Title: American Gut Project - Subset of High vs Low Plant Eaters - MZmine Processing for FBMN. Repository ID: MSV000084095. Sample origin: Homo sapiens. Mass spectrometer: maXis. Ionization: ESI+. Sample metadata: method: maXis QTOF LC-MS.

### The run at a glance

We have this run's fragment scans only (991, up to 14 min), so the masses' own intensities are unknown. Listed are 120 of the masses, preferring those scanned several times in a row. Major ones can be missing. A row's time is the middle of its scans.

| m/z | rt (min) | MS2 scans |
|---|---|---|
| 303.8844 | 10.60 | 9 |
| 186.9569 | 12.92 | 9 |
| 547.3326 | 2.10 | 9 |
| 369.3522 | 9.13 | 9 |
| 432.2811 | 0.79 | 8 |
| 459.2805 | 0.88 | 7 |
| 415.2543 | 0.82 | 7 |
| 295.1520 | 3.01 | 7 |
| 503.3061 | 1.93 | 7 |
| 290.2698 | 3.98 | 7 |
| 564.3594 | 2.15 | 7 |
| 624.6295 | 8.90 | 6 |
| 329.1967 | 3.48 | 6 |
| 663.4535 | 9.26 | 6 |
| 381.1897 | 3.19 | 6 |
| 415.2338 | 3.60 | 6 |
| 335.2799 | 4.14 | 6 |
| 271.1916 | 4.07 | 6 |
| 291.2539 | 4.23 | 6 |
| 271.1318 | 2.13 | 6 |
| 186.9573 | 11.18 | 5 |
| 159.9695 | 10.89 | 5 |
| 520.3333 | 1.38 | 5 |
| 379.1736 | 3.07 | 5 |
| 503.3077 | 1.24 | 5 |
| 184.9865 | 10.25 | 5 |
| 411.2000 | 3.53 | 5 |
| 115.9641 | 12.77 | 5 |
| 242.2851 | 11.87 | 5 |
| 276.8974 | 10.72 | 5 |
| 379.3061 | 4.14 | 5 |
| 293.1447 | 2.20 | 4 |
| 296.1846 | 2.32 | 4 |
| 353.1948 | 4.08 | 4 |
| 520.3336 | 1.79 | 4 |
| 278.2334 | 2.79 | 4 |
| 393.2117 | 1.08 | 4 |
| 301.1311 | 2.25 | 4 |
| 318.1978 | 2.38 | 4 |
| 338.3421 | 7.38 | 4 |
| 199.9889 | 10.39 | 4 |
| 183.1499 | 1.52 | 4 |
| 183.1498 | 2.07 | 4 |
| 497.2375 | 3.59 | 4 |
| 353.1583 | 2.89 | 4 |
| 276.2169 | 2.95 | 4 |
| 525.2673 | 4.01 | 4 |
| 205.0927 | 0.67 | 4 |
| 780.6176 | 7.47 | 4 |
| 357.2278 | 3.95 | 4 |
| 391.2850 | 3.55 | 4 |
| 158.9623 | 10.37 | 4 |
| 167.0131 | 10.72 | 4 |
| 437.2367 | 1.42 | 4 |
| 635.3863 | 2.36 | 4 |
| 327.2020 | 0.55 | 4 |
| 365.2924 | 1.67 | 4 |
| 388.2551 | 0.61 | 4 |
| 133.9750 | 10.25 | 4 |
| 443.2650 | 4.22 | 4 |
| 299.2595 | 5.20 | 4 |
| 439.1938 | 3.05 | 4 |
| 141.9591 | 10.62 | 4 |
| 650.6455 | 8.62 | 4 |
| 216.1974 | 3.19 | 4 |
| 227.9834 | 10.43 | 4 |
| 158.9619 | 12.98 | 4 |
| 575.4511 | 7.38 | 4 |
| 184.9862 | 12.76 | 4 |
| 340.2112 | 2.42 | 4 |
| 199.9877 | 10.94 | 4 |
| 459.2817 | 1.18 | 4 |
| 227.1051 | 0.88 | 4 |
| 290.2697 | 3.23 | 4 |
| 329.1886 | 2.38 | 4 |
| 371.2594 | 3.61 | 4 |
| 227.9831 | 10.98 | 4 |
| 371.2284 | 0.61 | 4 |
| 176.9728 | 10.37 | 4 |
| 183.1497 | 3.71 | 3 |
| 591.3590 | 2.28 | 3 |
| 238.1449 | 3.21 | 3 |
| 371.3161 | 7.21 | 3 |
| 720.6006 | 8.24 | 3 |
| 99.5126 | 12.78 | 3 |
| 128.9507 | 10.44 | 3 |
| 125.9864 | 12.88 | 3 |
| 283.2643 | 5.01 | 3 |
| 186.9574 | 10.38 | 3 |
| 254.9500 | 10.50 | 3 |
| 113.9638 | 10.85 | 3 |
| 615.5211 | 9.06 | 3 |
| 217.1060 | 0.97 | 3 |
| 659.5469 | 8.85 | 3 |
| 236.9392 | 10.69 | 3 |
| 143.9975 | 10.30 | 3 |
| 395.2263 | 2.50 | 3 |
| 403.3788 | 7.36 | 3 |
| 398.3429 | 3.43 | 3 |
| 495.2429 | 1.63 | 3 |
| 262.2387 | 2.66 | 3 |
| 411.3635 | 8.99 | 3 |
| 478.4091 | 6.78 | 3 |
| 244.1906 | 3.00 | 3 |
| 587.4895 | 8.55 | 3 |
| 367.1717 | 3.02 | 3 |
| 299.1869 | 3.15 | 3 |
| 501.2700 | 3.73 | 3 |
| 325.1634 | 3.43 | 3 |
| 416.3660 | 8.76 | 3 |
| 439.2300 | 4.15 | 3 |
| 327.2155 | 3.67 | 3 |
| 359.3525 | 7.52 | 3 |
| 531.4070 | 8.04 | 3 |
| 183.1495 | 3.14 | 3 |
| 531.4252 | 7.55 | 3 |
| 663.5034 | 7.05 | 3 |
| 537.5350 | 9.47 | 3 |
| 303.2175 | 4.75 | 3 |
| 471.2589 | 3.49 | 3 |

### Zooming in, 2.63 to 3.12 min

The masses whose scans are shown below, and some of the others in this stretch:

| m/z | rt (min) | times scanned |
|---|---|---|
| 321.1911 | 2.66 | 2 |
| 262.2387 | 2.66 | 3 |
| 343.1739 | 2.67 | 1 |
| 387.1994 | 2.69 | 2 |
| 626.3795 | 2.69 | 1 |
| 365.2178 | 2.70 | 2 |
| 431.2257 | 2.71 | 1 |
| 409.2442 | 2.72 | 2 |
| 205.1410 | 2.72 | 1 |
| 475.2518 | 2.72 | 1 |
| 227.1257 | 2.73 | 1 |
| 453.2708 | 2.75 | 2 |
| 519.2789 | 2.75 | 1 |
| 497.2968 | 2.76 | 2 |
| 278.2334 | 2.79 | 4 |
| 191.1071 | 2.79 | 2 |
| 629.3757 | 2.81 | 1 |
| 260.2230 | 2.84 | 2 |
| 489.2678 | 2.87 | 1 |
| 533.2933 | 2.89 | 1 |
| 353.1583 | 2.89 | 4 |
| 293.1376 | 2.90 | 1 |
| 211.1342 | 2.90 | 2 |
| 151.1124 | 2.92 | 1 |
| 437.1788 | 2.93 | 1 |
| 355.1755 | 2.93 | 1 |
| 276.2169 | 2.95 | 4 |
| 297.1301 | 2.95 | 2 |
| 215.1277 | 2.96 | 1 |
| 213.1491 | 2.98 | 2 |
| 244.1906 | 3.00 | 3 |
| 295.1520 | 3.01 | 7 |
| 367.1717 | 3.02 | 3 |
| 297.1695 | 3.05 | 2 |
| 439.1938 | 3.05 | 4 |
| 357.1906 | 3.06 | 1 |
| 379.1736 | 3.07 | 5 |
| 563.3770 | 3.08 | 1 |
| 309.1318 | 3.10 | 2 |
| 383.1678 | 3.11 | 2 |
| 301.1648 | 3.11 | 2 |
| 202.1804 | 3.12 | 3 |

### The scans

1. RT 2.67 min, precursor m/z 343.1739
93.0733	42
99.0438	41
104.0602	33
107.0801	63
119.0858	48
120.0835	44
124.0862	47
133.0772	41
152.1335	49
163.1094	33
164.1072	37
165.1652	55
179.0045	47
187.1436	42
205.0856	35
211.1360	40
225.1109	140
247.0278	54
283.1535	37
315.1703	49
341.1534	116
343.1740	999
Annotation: Precursor loses C2H4O2 to 283.1535, C6H12O6 to 163.1094. Low-mass fragments fit 164.1072 C10H14NO+, 124.0862 C6H10N3+, 119.0858 C9H11+. No confident formula. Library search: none.

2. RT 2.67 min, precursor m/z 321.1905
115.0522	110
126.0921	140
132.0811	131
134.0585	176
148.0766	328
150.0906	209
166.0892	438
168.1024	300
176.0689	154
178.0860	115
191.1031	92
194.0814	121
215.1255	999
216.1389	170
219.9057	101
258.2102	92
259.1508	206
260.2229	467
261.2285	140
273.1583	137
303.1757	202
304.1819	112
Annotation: Low-mass fragments fit 126.0921 C7H12NO+. No confident formula. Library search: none.

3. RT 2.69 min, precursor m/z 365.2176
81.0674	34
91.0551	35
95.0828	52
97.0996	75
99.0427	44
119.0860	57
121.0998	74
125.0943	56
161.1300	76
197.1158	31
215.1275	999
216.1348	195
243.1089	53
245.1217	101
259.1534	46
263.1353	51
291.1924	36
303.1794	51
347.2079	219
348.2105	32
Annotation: Precursor loses H2O to 347.2079. Low-mass fragments fit 119.0860 C9H11+. Tentative formulas, best first: C18H29N4O4+, score 0.23. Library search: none.

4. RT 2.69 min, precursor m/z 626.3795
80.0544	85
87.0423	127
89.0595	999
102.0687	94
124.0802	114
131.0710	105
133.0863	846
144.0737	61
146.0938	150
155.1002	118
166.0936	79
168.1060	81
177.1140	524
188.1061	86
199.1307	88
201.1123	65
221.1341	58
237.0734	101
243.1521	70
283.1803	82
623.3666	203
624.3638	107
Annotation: Low-mass fragments fit 133.0863 C6H13O3+, 131.0710 C6H11O3+, 89.0595 C4H9O2+. Possible markers: 133.0863 (polyethylene glycol unit), 89.0595 (polyethylene glycol unit). No confident formula. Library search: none.

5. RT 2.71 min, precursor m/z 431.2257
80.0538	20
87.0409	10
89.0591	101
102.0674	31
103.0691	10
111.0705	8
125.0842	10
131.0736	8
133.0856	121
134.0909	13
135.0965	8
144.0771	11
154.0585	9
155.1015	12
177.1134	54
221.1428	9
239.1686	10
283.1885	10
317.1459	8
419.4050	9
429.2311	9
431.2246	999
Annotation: C19H36NaO9+; most likely C19H36O9 as [M+Na]+. No structure assigned. This ion alone may not settle the call.
Peak formulas, by exact mass: 89.0591 C4H9O2+; 133.0856 C6H13O3+; 431.2246 C19H36NaO9+ (precursor)

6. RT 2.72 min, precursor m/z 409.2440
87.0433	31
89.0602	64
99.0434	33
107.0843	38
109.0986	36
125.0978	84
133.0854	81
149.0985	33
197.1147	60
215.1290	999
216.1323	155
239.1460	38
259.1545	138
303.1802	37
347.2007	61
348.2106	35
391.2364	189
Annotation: Comes out with scan 5, and the two masses fit one molecule, C19H36O9, as [M+Na]+ there and [M+H]+ here. That would make the ion C19H37O9+.

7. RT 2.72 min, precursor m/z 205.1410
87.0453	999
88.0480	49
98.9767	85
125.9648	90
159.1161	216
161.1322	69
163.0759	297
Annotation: No confident formula. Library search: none.

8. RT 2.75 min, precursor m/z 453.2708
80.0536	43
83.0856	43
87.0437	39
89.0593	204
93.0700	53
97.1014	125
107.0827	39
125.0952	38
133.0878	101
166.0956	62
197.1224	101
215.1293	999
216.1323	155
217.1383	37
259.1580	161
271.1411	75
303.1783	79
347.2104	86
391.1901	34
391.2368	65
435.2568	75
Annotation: Low-mass fragments fit 97.1014 C7H13+, 93.0700 C7H9+, 89.0593 C4H9O2+. Possible markers: 89.0593 (polyethylene glycol unit). No confident formula. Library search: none.

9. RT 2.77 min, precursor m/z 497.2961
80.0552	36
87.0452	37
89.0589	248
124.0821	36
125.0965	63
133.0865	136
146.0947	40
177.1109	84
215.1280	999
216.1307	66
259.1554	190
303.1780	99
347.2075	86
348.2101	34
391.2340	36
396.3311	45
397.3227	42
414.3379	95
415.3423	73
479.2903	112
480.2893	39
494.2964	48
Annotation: C23H45O11+; most likely C23H44O11 as [M+H]+. No structure assigned.
Peak formulas, by exact mass: 89.0589 C4H9O2+; 125.0965 C8H13O+; 133.0865 C6H13O3+; 177.1109 C8H17O4+; 215.1280 C11H19O4+; 347.2075 C17H31O7+
Candidates for C23H44O11 [M+H]+, with the chance of each: O=C(O)CCCCCCCC(=O)OCCOCCOCCOCCOCCOCCOCCO (in silico) (0.17); none of these (0.83)

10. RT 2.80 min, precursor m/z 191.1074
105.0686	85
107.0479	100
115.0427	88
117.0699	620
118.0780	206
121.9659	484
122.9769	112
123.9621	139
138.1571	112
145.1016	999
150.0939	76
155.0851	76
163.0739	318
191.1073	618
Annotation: The ion is C12H15O2+. This scan alone may not settle the call.
Peak formulas, by exact mass: 117.0699 C9H9+; 118.0780 C9H10+•; 145.1016 C11H13+; 155.0851 C12H11+; 191.1073 C12H15O2+ (precursor)

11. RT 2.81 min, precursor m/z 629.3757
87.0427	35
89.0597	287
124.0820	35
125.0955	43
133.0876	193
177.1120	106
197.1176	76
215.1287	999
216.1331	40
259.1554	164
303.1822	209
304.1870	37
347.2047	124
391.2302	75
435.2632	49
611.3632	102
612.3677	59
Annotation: C29H57O14+; most likely C29H56O14 as [M+H]+. No structure assigned.
Peak formulas, by exact mass: 89.0597 C4H9O2+; 125.0955 C8H13O+; 177.1120 C8H17O4+; 197.1176 C11H17O3+; 215.1287 C11H19O4+; 347.2047 C17H31O7+; 391.2302 C19H35O8+; 611.3632 C29H55O13+
Candidates for C29H56O14 [M+H]+, with the chance of each: O=C(O)CCCCCCCC(=O)OCCOCCOCCOCCOCCOCCOCCOCCOCCOCCO (in silico) (0.14); O=C(CCCCCCCC(=O)OCCOCCOCCOCCOCCO)OCCOCCOCCOCCOCCO (in silico) (0.03); O=C(CCCCCCCC(=O)OCCOCCOCCOCCOCCOCCO)OCCOCCOCCOCCO (in silico) (0.03); none of these (0.80)

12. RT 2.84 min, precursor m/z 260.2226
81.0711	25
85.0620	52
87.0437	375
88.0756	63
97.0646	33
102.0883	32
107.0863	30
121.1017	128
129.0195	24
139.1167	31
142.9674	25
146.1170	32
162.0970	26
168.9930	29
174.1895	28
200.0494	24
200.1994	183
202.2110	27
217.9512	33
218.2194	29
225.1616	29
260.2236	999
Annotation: Tentative composition C14H30NO3+.
Peak formulas, by exact mass: 87.0437 C4H7O2+; 88.0756 C4H10NO+; 97.0646 C6H9O+; 107.0863 C8H11+; 121.1017 C9H13+; 146.1170 C7H16NO2+; 260.2236 C14H30NO3+ (precursor)

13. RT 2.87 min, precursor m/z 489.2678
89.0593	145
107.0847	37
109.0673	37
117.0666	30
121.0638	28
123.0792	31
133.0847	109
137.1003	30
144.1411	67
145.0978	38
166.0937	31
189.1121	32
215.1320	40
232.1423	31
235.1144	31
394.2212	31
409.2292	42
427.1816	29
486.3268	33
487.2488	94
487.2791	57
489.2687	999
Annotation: Low-mass fragments fit 107.0847 C8H11+, 89.0593 C4H9O2+. Possible markers: 89.0593 (polyethylene glycol unit). No confident formula. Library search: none.

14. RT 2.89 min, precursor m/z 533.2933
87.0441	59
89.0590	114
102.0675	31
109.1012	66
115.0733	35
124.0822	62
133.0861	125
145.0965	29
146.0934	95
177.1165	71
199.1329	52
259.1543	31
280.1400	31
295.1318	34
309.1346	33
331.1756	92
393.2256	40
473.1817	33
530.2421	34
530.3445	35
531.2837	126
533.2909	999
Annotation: Low-mass fragments fit 145.0965 C6H13N2O2+, 133.0861 C6H13O3+, 109.1012 C8H13+, 89.0590 C4H9O2+, 87.0441 C4H7O2+. Possible markers: 133.0861 (polyethylene glycol unit), 89.0590 (polyethylene glycol unit). No confident formula. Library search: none.

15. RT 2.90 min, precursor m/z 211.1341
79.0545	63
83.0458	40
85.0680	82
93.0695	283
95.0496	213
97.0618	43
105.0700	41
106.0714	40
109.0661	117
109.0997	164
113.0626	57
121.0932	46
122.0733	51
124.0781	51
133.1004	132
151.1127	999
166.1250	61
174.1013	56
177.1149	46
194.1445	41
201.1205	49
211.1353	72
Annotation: The ion is C12H19O3+. This scan alone may not settle the call.

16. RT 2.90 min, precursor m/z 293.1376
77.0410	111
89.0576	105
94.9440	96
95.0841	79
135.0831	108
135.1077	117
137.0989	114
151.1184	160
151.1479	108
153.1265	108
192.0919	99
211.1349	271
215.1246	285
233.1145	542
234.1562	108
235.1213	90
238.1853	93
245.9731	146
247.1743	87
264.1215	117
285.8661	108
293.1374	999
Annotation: Tentative composition C14H22NaO5+. This scan alone may not settle the call.

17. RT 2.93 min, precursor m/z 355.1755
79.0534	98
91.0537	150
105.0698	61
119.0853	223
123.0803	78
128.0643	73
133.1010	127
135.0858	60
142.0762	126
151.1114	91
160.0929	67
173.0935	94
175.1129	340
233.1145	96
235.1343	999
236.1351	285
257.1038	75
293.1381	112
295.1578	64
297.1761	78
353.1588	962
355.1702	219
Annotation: Precursor loses C6H12O6 to 175.1129. Low-mass fragments fit 133.1010 C10H13+, 119.0853 C9H11+, 105.0698 C8H9+, 91.0537 C7H7+, 79.0534 C6H7+. Possible markers: 91.0537 (benzyl or tropylium). No confident formula. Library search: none.

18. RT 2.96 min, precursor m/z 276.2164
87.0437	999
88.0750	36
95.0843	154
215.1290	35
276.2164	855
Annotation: Tentative composition C14H30NO4+. This scan alone may not settle the call.
Peak formulas, by exact mass: 87.0437 C4H7O2+; 276.2164 C14H30NO4+ (precursor)

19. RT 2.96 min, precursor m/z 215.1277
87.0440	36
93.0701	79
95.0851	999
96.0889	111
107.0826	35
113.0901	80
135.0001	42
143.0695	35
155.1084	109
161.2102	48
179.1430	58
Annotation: The ion is C11H19O4+. This scan alone may not settle the call.
Peak formulas, by exact mass: 93.0701 C7H9+; 95.0851 C7H11+

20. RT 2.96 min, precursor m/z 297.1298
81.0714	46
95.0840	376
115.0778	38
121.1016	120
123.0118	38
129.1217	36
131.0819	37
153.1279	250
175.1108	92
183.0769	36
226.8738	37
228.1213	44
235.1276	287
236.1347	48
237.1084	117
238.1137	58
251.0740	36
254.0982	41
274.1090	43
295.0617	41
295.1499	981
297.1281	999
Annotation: Precursor loses C2H4O2 to 237.1084. Low-mass fragments fit 153.1279 C10H17O+, 121.1016 C9H13+. No confident formula. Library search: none.

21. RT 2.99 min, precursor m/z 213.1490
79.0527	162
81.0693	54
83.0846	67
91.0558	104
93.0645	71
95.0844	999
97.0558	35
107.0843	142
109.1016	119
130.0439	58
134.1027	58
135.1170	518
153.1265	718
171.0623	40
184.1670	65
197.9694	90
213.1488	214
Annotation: The ion is C12H21O3+. This scan alone may not settle the call.

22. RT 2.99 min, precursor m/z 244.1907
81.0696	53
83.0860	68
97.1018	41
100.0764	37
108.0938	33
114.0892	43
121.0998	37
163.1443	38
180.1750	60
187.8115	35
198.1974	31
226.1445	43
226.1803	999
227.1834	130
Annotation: C13H26NO3+; most likely C13H25NO3 as [M+H]+. No structure assigned.
Peak formulas, by exact mass: 81.0696 C6H9+; 83.0860 C6H11+; 97.1018 C7H13+; 180.1750 C12H22N+; 226.1803 C13H24NO2+

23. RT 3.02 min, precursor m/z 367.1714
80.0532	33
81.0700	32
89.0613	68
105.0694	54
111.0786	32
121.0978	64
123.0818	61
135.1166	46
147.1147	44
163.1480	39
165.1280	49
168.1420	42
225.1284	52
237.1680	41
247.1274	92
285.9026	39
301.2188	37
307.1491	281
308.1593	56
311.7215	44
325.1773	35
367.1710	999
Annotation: Tentative composition C17H28NaO7+. This scan alone may not settle the call.

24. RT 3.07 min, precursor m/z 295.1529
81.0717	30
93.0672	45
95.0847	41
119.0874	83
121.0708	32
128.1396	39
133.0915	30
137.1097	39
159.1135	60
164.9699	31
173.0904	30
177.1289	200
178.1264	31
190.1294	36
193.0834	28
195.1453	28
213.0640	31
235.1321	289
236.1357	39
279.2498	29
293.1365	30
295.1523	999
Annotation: Tentative composition C14H24NaO5+. This scan alone may not settle the call.

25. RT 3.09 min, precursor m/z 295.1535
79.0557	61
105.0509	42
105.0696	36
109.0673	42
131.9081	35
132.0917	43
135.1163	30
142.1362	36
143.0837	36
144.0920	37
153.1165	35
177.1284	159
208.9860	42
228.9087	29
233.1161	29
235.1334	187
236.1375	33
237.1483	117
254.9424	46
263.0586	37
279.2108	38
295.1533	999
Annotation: Tentative composition C16H23O5+.

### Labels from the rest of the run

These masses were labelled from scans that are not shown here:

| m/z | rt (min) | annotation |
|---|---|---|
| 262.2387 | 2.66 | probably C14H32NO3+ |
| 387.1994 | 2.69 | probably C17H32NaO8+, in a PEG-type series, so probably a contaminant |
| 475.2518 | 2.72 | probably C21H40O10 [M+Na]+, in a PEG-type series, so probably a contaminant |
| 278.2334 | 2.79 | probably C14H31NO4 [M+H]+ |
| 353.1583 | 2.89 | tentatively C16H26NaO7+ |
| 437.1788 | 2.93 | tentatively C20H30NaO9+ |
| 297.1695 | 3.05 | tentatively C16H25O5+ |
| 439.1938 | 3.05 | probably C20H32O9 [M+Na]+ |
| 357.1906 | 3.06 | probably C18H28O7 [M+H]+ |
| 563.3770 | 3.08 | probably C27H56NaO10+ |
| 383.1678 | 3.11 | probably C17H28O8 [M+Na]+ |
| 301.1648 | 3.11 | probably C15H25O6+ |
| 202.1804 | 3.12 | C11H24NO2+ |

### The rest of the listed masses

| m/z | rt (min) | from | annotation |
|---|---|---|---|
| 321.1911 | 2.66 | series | probably a PEG-type polymer or detergent, in a series 44.026 Da apart in neutral mass |
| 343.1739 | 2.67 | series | probably a PEG-type polymer or detergent, in a series 44.026 Da apart in neutral mass |
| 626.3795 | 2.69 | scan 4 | no label |
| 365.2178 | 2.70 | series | probably a PEG-type polymer or detergent, in a series 44.026 Da apart in neutral mass |
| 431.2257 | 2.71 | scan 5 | probably C19H36O9 [M+Na]+, in a PEG-type series, so probably a contaminant |
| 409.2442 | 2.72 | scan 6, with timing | probably [M+H]+ of the molecule that gives 431.2257 (C19H36O9), in a PEG-type series, so probably a contaminant |
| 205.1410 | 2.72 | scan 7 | no label |
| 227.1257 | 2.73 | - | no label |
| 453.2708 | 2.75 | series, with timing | probably [M+H]+ of the molecule that gives 475.2518 (C21H40O10), in a PEG-type series, so probably a contaminant |
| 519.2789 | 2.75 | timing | probably [M+Na]+ of the molecule that gives 497.2968 (C23H44O11), in a PEG-type series, so probably a contaminant |
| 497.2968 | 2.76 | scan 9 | probably C23H44O11 [M+H]+, in a PEG-type series, so probably a contaminant |
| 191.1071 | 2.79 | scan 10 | probably C12H15O2+ |
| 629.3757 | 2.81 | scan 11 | probably C29H56O14 [M+H]+ |
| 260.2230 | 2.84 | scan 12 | tentatively C14H30NO3+ |
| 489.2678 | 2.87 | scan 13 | no label |
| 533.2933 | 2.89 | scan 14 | no label |
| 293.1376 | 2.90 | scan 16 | tentatively C14H22NaO5+ |
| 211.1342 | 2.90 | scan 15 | probably C12H19O3+ |
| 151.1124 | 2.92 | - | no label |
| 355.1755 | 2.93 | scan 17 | no label |
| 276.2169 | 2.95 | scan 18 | tentatively C14H30NO4+ |
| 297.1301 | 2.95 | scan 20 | no label |
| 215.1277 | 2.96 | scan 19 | probably C11H19O4+ |
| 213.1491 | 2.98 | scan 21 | probably C12H21O3+ |
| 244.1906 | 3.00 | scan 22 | probably C13H25NO3 [M+H]+ |
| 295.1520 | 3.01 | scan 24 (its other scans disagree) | tentatively C14H24NaO5+ |
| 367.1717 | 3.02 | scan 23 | tentatively C17H28NaO7+ |
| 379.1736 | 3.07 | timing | probably [M+Na]+ of the molecule that gives 357.1906 (C18H28O7) |
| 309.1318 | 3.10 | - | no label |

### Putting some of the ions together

- At 2.71 min, 2 masses probably come from one molecule, C19H36O9, in a PEG-type series, so probably a contaminant: 431.2257 [M+Na]+ and 409.2442 [M+H]+.
- At 2.72 min, 2 masses probably come from one molecule, C21H40O10, in a PEG-type series, so probably a contaminant: 475.2518 [M+Na]+ and 453.2708 [M+H]+.
- At 2.76 min, 2 masses probably come from one molecule, C23H44O11, in a PEG-type series, so probably a contaminant: 497.2968 [M+H]+ and 519.2789 [M+Na]+.
- At 3.06 min, 2 masses probably come from one molecule, C18H28O7: 357.1906 [M+H]+ and 379.1736 [M+Na]+.